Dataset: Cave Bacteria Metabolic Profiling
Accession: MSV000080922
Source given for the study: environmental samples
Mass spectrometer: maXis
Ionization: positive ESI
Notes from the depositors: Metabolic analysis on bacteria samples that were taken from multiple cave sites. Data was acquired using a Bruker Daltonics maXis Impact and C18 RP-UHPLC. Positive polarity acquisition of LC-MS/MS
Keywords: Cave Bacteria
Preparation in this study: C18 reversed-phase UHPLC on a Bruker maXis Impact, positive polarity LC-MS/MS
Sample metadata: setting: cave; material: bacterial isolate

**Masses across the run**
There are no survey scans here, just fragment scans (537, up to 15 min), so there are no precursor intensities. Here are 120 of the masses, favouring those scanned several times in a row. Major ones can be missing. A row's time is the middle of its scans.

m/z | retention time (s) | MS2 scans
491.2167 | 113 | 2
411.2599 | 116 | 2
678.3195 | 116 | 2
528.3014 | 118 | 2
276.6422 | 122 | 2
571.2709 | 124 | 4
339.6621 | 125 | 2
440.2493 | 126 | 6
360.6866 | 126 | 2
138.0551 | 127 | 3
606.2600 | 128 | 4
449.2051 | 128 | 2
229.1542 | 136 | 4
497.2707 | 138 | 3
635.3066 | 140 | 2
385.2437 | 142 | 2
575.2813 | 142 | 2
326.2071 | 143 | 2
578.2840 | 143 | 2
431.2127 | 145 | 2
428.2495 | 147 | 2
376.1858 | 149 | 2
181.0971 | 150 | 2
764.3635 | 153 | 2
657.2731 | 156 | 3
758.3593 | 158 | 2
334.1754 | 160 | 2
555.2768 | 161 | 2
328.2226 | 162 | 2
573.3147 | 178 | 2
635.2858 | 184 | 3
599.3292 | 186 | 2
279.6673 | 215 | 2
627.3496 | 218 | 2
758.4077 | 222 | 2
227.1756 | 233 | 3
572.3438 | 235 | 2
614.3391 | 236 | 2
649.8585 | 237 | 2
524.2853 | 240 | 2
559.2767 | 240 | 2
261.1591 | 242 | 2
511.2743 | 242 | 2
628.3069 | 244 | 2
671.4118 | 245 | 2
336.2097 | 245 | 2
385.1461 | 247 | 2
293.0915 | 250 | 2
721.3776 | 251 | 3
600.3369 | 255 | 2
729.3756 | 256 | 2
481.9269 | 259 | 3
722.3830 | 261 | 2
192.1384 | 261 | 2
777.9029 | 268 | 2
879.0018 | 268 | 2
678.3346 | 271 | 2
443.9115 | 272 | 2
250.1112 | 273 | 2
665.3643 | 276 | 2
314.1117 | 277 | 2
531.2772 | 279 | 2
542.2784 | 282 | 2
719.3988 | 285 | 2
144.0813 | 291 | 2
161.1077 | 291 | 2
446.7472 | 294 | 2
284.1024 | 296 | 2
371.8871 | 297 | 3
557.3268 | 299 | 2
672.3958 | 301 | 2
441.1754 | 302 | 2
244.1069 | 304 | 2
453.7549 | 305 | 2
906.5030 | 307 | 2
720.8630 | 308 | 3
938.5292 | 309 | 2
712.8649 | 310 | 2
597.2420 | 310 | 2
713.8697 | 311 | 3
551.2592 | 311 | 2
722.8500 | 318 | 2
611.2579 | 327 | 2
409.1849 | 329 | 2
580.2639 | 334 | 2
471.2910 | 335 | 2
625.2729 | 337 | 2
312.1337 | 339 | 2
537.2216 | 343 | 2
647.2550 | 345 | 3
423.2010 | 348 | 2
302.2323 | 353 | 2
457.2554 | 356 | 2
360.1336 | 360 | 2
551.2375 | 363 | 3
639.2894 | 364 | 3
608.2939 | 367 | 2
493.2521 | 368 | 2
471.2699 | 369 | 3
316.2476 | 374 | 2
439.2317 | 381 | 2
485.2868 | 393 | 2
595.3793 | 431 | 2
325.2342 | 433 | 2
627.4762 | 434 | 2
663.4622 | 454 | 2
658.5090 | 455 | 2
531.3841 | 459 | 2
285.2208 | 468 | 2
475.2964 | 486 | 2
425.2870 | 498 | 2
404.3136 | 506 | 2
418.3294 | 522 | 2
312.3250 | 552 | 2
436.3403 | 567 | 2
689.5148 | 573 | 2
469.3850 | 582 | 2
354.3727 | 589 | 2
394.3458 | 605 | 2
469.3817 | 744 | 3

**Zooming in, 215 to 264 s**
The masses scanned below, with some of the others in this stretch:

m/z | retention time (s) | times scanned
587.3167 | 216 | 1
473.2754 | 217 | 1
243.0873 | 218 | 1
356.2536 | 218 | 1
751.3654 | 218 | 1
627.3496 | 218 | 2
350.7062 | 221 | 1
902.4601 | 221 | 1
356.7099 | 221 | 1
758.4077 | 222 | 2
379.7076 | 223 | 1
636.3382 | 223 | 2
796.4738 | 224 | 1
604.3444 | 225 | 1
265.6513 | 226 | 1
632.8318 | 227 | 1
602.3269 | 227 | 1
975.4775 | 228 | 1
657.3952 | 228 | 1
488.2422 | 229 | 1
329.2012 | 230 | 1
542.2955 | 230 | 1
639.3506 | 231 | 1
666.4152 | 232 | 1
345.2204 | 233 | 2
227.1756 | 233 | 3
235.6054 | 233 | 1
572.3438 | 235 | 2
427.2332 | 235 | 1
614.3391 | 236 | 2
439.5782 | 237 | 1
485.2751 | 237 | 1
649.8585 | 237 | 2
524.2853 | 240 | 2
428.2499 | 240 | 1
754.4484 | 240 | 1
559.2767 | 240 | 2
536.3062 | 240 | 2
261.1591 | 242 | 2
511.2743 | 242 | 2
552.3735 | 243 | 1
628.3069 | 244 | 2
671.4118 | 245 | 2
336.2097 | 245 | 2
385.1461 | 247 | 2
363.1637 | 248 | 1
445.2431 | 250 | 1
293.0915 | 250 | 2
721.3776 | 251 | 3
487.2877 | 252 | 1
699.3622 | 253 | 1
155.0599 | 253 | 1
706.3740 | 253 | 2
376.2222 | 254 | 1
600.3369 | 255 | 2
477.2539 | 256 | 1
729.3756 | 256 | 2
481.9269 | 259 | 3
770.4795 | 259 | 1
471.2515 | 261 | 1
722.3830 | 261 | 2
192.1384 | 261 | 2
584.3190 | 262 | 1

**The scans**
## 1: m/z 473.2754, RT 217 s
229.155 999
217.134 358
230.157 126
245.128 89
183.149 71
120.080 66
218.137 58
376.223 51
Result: C25H37N4O5+; most likely C25H36N4O5 as [M+H]+. No structure assigned. (p = 1.00).
Assigned peaks: m/z 376.223 C20H30N3O4+; m/z 245.128 C14H17N2O2+; m/z 229.155 C11H21N2O3+; m/z 217.134 C13H17N2O+; m/z 183.149 C10H19N2O+; m/z 120.080 C8H10N+
Ranked candidates for C25H36N4O5 [M+H]+: CCC(C)C(NC(=O)C1CCCN1C(=O)C(Cc1ccccc1)NC(=O)C1CCCN1)C(=O)O (in silico) 0.19; CC(C)CC(NC(=O)C1CCCN1C(=O)C(Cc1ccccc1)NC(=O)C1CCCN1)C(=O)O (in silico) 0.03; not listed 0.78

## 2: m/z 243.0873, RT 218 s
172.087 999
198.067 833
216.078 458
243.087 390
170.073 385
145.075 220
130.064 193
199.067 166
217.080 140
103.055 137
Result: C12H10N4O2, [M+H]+: lumichrome or an isomer (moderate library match). Cc1cc2nc3[nH]c(=O)[nH]c(=O)c3nc2cc1C.
Assigned peaks: m/z 243.087 C12H11N4O2+ (precursor); m/z 216.078 C11H10N3O2+; m/z 198.067 C11H8N3O+; m/z 172.087 C10H10N3+; m/z 145.075 C9H9N2+; m/z 130.064 C9H8N+; m/z 103.055 C8H7+

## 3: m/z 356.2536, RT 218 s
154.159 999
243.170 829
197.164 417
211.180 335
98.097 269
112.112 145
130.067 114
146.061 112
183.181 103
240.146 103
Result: Best ion formula, uncertain: C18H34N3O4+. This scan alone may not settle the call. (p = 0.78).
Assigned peaks: m/z 243.170 C12H23N2O3+; m/z 211.180 C12H23N2O+; m/z 197.164 C11H21N2O+; m/z 154.159 C10H20N+; m/z 146.061 C9H8NO+; m/z 130.067 C9H8N+; m/z 112.112 C7H14N+; m/z 98.097 C6H12N+

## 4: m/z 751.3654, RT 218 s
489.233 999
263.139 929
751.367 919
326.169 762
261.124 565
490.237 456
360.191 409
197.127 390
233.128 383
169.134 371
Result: [M+H]+ of C38H50N6O10; probably CC(C)C(NC(=O)C1CCCN1C(=O)C(N)Cc1ccc(O)cc1)C(=O)NC(CCC(=O)O)C(=O)N1CCCC1C(=O)NC(Cc1ccccc1)C(=O)O or a near isomer. (p = 0.76). Class: Carboxylic acids and derivatives.
Assigned peaks: m/z 751.367 C38H51N6O10+ (precursor); m/z 263.139 C14H19N2O3+; m/z 261.124 C14H17N2O3+; m/z 233.128 C13H17N2O2+; m/z 169.134 C9H17N2O+

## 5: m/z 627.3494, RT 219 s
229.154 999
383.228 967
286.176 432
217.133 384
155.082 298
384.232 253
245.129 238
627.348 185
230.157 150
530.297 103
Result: [M+H]+ of C32H46N6O7; probably Isoleucine, L-prolyl-phenylalanyl-prolylglycyl-prolyl-, CCC(C)C(NC(=O)C1CCCN1C(=O)CNC(=O)C1CCCN1C(=O)C(Cc1ccccc1)NC(=O)C1CCCN1)C(=O)O or a near isomer. (p = 0.70).
Assigned peaks: m/z 627.348 C32H47N6O7+ (precursor); m/z 530.297 C27H40N5O6+; m/z 245.129 C14H17N2O2+; m/z 229.154 C11H21N2O3+; m/z 217.133 C13H17N2O+; m/z 155.082 C7H11N2O2+

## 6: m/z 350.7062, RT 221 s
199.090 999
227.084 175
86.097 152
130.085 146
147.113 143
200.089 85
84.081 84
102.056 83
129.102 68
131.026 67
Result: By mass alone: 102.056 C4H8NO2+, 86.097 C5H12N+, 84.081 C5H10N+.

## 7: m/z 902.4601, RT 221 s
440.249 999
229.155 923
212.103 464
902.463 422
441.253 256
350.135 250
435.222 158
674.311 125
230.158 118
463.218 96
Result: Tentatively CCC(C)C(NC(=O)C1CCCN1C(=O)C(CC(N)=O)NC(=O)C1CCCN1C(=O)C(NC(=O)C(CC(=O)O)NC(=O)C(CO)NC(=O)C(N)Cc1ccccc1)C(C)CC)C(=O)O or a related isomer (C42H63N9O13, [M+H]+). (p = 0.51). Class: Peptidomimetics.
Ranked candidates for C42H63N9O13 [M+H]+: CCC(C)C(NC(=O)C1CCCN1C(=O)C(CC(N)=O)NC(=O)C1CCCN1C(=O)C(NC(=O)C(CC(=O)O)NC(=O)C(CO)NC(=O)C(N)Cc1ccccc1)C(C)CC)C(=O)O 0.28; not listed 0.72

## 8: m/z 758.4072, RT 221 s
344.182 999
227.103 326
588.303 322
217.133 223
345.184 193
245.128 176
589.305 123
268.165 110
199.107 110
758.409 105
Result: C37H56N7O10+; most likely C37H55N7O10 as [M+H]+. No structure assigned. (p = 0.88). Class: Carboxylic acids and derivatives.
Assigned peaks: m/z 758.409 C37H56N7O10+ (precursor); m/z 268.165 C13H22N3O3+; m/z 245.128 C14H17N2O2+; m/z 217.133 C13H17N2O+; m/z 199.107 C9H15N2O3+
Ranked candidates for C37H55N7O10 [M+H]+: CC(NC(=O)C(N)C(C)C)C(=O)N1CCCC1C(=O)NC(Cc1ccccc1)C(=O)N1CCCC1C(=O)NC(CCC(=O)O)C(=O)NC(C(=O)O)C(C)C (in silico) 0.22; not listed 0.78

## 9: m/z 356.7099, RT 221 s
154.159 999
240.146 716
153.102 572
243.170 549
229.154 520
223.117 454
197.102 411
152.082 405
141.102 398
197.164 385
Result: By mass alone: 154.159 C10H20N+.

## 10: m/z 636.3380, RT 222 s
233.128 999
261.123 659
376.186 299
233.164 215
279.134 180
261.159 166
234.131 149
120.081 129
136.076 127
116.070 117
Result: C34H46N5O7+; most likely C34H45N5O7 as [M+H]+. No structure assigned. (p = 1.00).
Assigned peaks: m/z 279.134 C14H19N2O4+; m/z 261.123 C14H17N2O3+; m/z 233.164 C14H21N2O+; m/z 233.128 C13H17N2O2+; m/z 136.076 C8H10NO+; m/z 120.081 C8H10N+; m/z 116.070 C5H10NO2+
Ranked candidates for C34H45N5O7 [M+H]+: CCC(C)C(NC(=O)C(N)Cc1ccccc1)C(=O)N1CCCC1C(=O)NC(Cc1ccc(O)cc1)C(=O)N1CCCC1C(=O)O (in silico) 0.07; CC(C)CC(NC(=O)C(N)Cc1ccccc1)C(=O)N1CCCC1C(=O)NC(Cc1ccc(O)cc1)C(=O)N1CCCC1C(=O)O (in silico) 0.05; not listed 0.88

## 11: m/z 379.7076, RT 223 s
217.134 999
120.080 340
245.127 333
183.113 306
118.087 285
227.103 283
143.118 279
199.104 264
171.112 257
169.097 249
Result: By mass alone: 118.087 C5H12NO2+.

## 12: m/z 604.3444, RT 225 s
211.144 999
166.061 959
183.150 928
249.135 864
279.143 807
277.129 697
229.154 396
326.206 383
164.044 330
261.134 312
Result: C29H46N7O7+; most likely C29H45N7O7 as [M+H]+. No structure assigned. (p = 0.81). Class: Polypeptides.
Assigned peaks: m/z 229.154 C11H21N2O3+; m/z 211.144 C11H19N2O2+; m/z 183.150 C10H19N2O+; m/z 166.061 C7H8N3O2+

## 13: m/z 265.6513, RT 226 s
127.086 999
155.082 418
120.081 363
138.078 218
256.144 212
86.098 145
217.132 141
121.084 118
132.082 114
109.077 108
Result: No annotation.

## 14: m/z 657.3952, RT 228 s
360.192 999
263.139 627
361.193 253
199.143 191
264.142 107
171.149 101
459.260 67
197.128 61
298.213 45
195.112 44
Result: [M+H]+ of C34H52N6O7; probably CC(C)C(N)C(=O)NC(C(=O)NC(C(=O)N1CCCC1C(=O)N1CCCC1C(=O)NC(Cc1ccccc1)C(=O)O)C(C)C)C(C)C or a near isomer. (p = 0.72).
Assigned peaks: m/z 298.213 C15H28N3O3+; m/z 263.139 C14H19N2O3+; m/z 199.143 C10H19N2O2+; m/z 197.128 C10H17N2O2+; m/z 195.112 C10H15N2O2+; m/z 171.149 C9H19N2O+

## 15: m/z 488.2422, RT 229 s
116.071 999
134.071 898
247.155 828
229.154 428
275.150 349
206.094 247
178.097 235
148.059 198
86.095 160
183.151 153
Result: By mass alone: 116.071 C5H10NO2+, 86.095 C5H12N+.

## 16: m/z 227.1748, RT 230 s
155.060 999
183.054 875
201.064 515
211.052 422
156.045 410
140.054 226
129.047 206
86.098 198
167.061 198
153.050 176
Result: Best ion formula, uncertain: C12H23N2O2+. This scan alone may not settle the call. Some main peaks are unassigned, so the spectrum may be mixed.

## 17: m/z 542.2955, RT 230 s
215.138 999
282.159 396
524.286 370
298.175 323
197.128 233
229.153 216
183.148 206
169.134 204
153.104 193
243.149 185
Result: Neutral losses: H2O to 524.286.

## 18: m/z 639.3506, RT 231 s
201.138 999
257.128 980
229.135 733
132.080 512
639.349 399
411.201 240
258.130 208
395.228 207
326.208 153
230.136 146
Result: C33H47N6O7+; most likely C33H46N6O7 as [M+H]+. No structure assigned. (p = 0.79).
Assigned peaks: m/z 639.349 C33H47N6O7+ (precursor); m/z 326.208 C16H28N3O4+; m/z 257.128 C15H17N2O2+; m/z 229.135 C14H17N2O+; m/z 201.138 C13H17N2+; m/z 132.080 C9H10N+

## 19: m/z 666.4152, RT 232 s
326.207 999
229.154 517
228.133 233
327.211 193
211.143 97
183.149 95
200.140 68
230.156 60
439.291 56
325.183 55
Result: Best ion formula, uncertain: C32H56N7O8+. (p = 0.73).
Assigned peaks: m/z 229.154 C11H21N2O3+; m/z 228.133 C10H18N3O3+; m/z 211.143 C11H19N2O2+; m/z 200.140 C9H18N3O2+; m/z 183.149 C10H19N2O+

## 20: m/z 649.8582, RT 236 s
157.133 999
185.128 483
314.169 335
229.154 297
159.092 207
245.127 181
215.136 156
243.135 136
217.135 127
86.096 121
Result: By mass alone: 86.096 C5H12N+.

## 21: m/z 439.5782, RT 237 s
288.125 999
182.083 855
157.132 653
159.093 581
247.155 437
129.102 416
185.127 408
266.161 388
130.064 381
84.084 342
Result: No confident match or formula.

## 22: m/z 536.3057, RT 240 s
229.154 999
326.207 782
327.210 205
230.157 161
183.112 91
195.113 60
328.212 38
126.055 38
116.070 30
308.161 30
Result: C26H42N5O7+; most likely C26H41N5O7 as [M+H]+. No structure assigned. (p = 1.00).
Assigned peaks: m/z 229.154 C11H21N2O3+; m/z 195.113 C10H15N2O2+; m/z 183.112 C9H15N2O2+
Ranked candidates for C26H41N5O7 [M+H]+: CCC(C)C(NC(=O)C1CCCN1C(=O)C1CCCN1C(=O)C(NC(=O)C1CCC(=O)N1)C(C)C)C(=O)O (in silico) 0.10; CC(C)CC(NC(=O)C1CCCN1C(=O)C1CCCN1C(=O)C(NC(=O)C1CCC(=O)N1)C(C)C)C(=O)O (in silico) 0.06; not listed 0.84

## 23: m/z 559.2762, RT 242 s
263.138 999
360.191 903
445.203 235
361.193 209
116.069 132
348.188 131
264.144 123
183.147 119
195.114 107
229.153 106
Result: C28H39N4O8+; most likely C28H38N4O8 as [M+H]+. No structure assigned. (p = 0.91).
Assigned peaks: m/z 445.203 C22H29N4O6+; m/z 360.191 C19H26N3O4+; m/z 263.138 C14H19N2O3+; m/z 229.153 C11H21N2O3+; m/z 195.114 C10H15N2O2+
Ranked candidates for C28H38N4O8 [M+H]+: CC(C)C(NC(=O)CCC(=O)O)C(=O)N1CCCC1C(=O)N1CCCC1C(=O)NC(Cc1ccccc1)C(=O)O (in silico) 0.14; not listed 0.86

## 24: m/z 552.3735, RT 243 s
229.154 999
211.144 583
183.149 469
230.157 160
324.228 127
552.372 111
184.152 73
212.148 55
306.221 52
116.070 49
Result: C28H50N5O6+; most likely C28H49N5O6 as [M+H]+. No structure assigned. (p = 0.95).
Assigned peaks: m/z 552.372 C28H50N5O6+ (precursor); m/z 306.221 C17H28N3O2+; m/z 229.154 C11H21N2O3+; m/z 211.144 C11H19N2O2+; m/z 183.149 C10H19N2O+; m/z 116.070 C5H10NO2+
Ranked candidates for C28H49N5O6 [M+H]+: CC(C)CC(N)C(=O)N1CCCC1C(=O)NC(CC(C)C)C(=O)N1CCCC1C(=O)NC(CC(C)C)C(=O)O 0.33; CCC(C)C(N)C(=O)N1CCCC1C(=O)NC(C(=O)N1CCCC1C(=O)NC(C(=O)O)C(C)CC)C(C)CC (in silico) 0.10; not listed 0.57

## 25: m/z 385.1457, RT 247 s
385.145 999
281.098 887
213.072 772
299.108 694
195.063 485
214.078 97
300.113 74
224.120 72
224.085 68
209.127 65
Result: [M+Na]+ of C16H26O9, probably CC(O)CC(=O)OC(C)CC(=O)OC(C)CC(=O)OC(C)CC(=O)O. (p = 0.74).
Assigned peaks: m/z 385.145 C16H26NaO9+ (precursor); m/z 299.108 C12H20NaO7+; m/z 281.098 C12H18NaO6+; m/z 213.072 C8H14NaO5+; m/z 195.063 C8H12NaO4+
Ranked candidates for C16H26O9 [M+Na]+: CC(O)CC(=O)OC(C)CC(=O)OC(C)CC(=O)OC(C)CC(=O)O 0.74; not listed 0.26

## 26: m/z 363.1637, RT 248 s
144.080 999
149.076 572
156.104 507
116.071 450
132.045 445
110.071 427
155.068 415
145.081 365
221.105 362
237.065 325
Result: Elutes with scan 25, and together they fit one molecule, C16H26O9, as [M+Na]+ there and [M+H]+ here. Going by this scan only: By mass alone: 156.104 C8H14NO2+, 116.071 C5H10NO2+.

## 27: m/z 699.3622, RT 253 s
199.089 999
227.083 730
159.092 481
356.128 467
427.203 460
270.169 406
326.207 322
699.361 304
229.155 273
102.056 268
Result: By mass alone: 102.056 C4H8NO2+.

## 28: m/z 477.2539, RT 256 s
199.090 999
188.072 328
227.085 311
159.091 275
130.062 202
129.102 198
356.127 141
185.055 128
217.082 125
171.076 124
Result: Not annotated.

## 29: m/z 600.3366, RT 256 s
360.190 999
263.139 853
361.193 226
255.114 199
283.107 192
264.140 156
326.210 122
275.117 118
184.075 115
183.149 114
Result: C31H46N5O7+; most likely C31H45N5O7 as [M+H]+. No structure assigned. (p = 0.94).
Assigned peaks: m/z 263.139 C14H19N2O3+; m/z 184.075 C12H10NO+; m/z 183.149 C10H19N2O+

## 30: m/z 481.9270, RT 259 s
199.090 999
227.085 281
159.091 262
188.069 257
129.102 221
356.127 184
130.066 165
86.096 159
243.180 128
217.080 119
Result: By mass alone: 86.096 C5H12N+. Commonly read as 86.096 (leucine or isoleucine immonium), though other structures fit.

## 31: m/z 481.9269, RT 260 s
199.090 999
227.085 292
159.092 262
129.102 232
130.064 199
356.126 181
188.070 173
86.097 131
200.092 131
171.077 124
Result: By mass alone: 86.097 C5H12N+.

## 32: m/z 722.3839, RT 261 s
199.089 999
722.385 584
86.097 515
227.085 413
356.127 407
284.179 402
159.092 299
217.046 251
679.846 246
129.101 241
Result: By mass alone: 86.097 C5H12N+. Commonly read as 86.097 (leucine or isoleucine immonium), though other structures fit.

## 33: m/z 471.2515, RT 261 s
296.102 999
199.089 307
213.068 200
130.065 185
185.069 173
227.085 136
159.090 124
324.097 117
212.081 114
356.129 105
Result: No annotation.

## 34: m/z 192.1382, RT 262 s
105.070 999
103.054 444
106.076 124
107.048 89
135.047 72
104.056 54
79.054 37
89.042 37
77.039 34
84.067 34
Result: The ion is C12H18NO+. (p = 1.00).
Assigned peaks: m/z 107.048 C7H7O+; m/z 105.070 C8H9+; m/z 103.054 C8H7+

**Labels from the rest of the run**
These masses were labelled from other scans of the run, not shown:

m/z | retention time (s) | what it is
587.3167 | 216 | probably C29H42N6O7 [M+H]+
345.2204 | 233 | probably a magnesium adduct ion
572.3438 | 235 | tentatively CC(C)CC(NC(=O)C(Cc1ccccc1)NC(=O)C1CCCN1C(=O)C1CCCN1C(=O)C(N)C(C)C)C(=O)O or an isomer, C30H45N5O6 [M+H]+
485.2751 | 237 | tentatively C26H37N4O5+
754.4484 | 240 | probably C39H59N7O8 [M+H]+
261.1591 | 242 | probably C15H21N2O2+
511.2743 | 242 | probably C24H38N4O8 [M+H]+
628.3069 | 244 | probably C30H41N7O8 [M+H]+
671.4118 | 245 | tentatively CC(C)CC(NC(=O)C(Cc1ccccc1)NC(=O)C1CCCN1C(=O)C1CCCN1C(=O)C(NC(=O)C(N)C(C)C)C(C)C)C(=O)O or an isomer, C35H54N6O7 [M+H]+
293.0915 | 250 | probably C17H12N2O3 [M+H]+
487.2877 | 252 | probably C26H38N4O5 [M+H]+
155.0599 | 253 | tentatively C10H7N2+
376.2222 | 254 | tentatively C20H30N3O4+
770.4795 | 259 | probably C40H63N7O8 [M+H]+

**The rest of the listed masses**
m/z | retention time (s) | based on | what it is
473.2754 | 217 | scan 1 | probably C25H36N4O5 [M+H]+
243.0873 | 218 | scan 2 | tentatively lumichrome or an isomer, C12H10N4O2 [M+H]+
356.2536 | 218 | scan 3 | tentatively C18H34N3O4+
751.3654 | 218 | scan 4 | likely CC(C)C(NC(=O)C1CCCN1C(=O)C(N)Cc1ccc(O)cc1)C(=O)NC(CCC(=O)O)C(=O)N1CCCC1C(=O)NC(Cc1ccccc1)C(=O)O or an isomer, C38H50N6O10 [M+H]+
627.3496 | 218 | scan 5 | likely Isoleucine, L-prolyl-phenylalanyl-prolylglycyl-prolyl- or an isomer, C32H46N6O7 [M+H]+
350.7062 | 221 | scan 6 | not assigned
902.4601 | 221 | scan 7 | tentatively CCC(C)C(NC(=O)C1CCCN1C(=O)C(CC(N)=O)NC(=O)C1CCCN1C(=O)C(NC(=O)C(CC(=O)O)NC(=O)C(CO)NC(=O)C(N)Cc1ccccc1)C(C)CC)C(=O)O or an isomer, C42H63N9O13 [M+H]+
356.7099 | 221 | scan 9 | not assigned
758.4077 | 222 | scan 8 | probably C37H55N7O10 [M+H]+
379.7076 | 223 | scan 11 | not assigned
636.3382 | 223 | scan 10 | probably C34H45N5O7 [M+H]+
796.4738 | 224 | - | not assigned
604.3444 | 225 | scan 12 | probably C29H45N7O7 [M+H]+
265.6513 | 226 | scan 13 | not assigned
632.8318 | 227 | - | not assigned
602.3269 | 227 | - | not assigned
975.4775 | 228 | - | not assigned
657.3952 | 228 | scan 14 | likely CC(C)C(N)C(=O)NC(C(=O)NC(C(=O)N1CCCC1C(=O)N1CCCC1C(=O)NC(Cc1ccccc1)C(=O)O)C(C)C)C(C)C or an isomer, C34H52N6O7 [M+H]+
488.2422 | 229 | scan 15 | not assigned
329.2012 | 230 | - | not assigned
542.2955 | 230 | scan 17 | not assigned
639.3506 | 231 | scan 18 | probably C33H46N6O7 [M+H]+
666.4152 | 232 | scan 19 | tentatively C32H56N7O8+
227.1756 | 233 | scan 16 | tentatively C12H23N2O2+ (the spectrum may be mixed)
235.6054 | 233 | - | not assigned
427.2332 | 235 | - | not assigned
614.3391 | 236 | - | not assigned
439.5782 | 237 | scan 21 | not assigned
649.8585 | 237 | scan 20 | not assigned
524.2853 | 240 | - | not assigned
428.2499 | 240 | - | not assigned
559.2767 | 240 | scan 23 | probably C28H38N4O8 [M+H]+
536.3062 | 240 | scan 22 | probably C26H41N5O7 [M+H]+
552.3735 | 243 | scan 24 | probably C28H49N5O6 [M+H]+
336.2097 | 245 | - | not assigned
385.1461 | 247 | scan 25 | likely CC(O)CC(=O)OC(C)CC(=O)OC(C)CC(=O)OC(C)CC(=O)O, C16H26O9 [M+Na]+
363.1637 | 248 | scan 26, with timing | probably [M+H]+ of the molecule that gives 385.1461 (C16H26O9)
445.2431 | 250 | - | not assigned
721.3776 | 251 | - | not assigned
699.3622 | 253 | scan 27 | not assigned
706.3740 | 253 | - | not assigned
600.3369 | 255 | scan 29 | probably C31H45N5O7 [M+H]+
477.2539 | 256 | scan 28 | not assigned
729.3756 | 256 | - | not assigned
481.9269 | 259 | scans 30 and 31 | not assigned
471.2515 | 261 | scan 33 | not assigned
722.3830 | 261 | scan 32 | not assigned
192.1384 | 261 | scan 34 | C12H18NO+
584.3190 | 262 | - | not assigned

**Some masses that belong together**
- At 247 s, 2 masses probably come from one molecule, likely CC(O)CC(=O)OC(C)CC(=O)OC(C)CC(=O)OC(C)CC(=O)O (C16H26O9): 385.1461 [M+Na]+ and 363.1637 [M+H]+.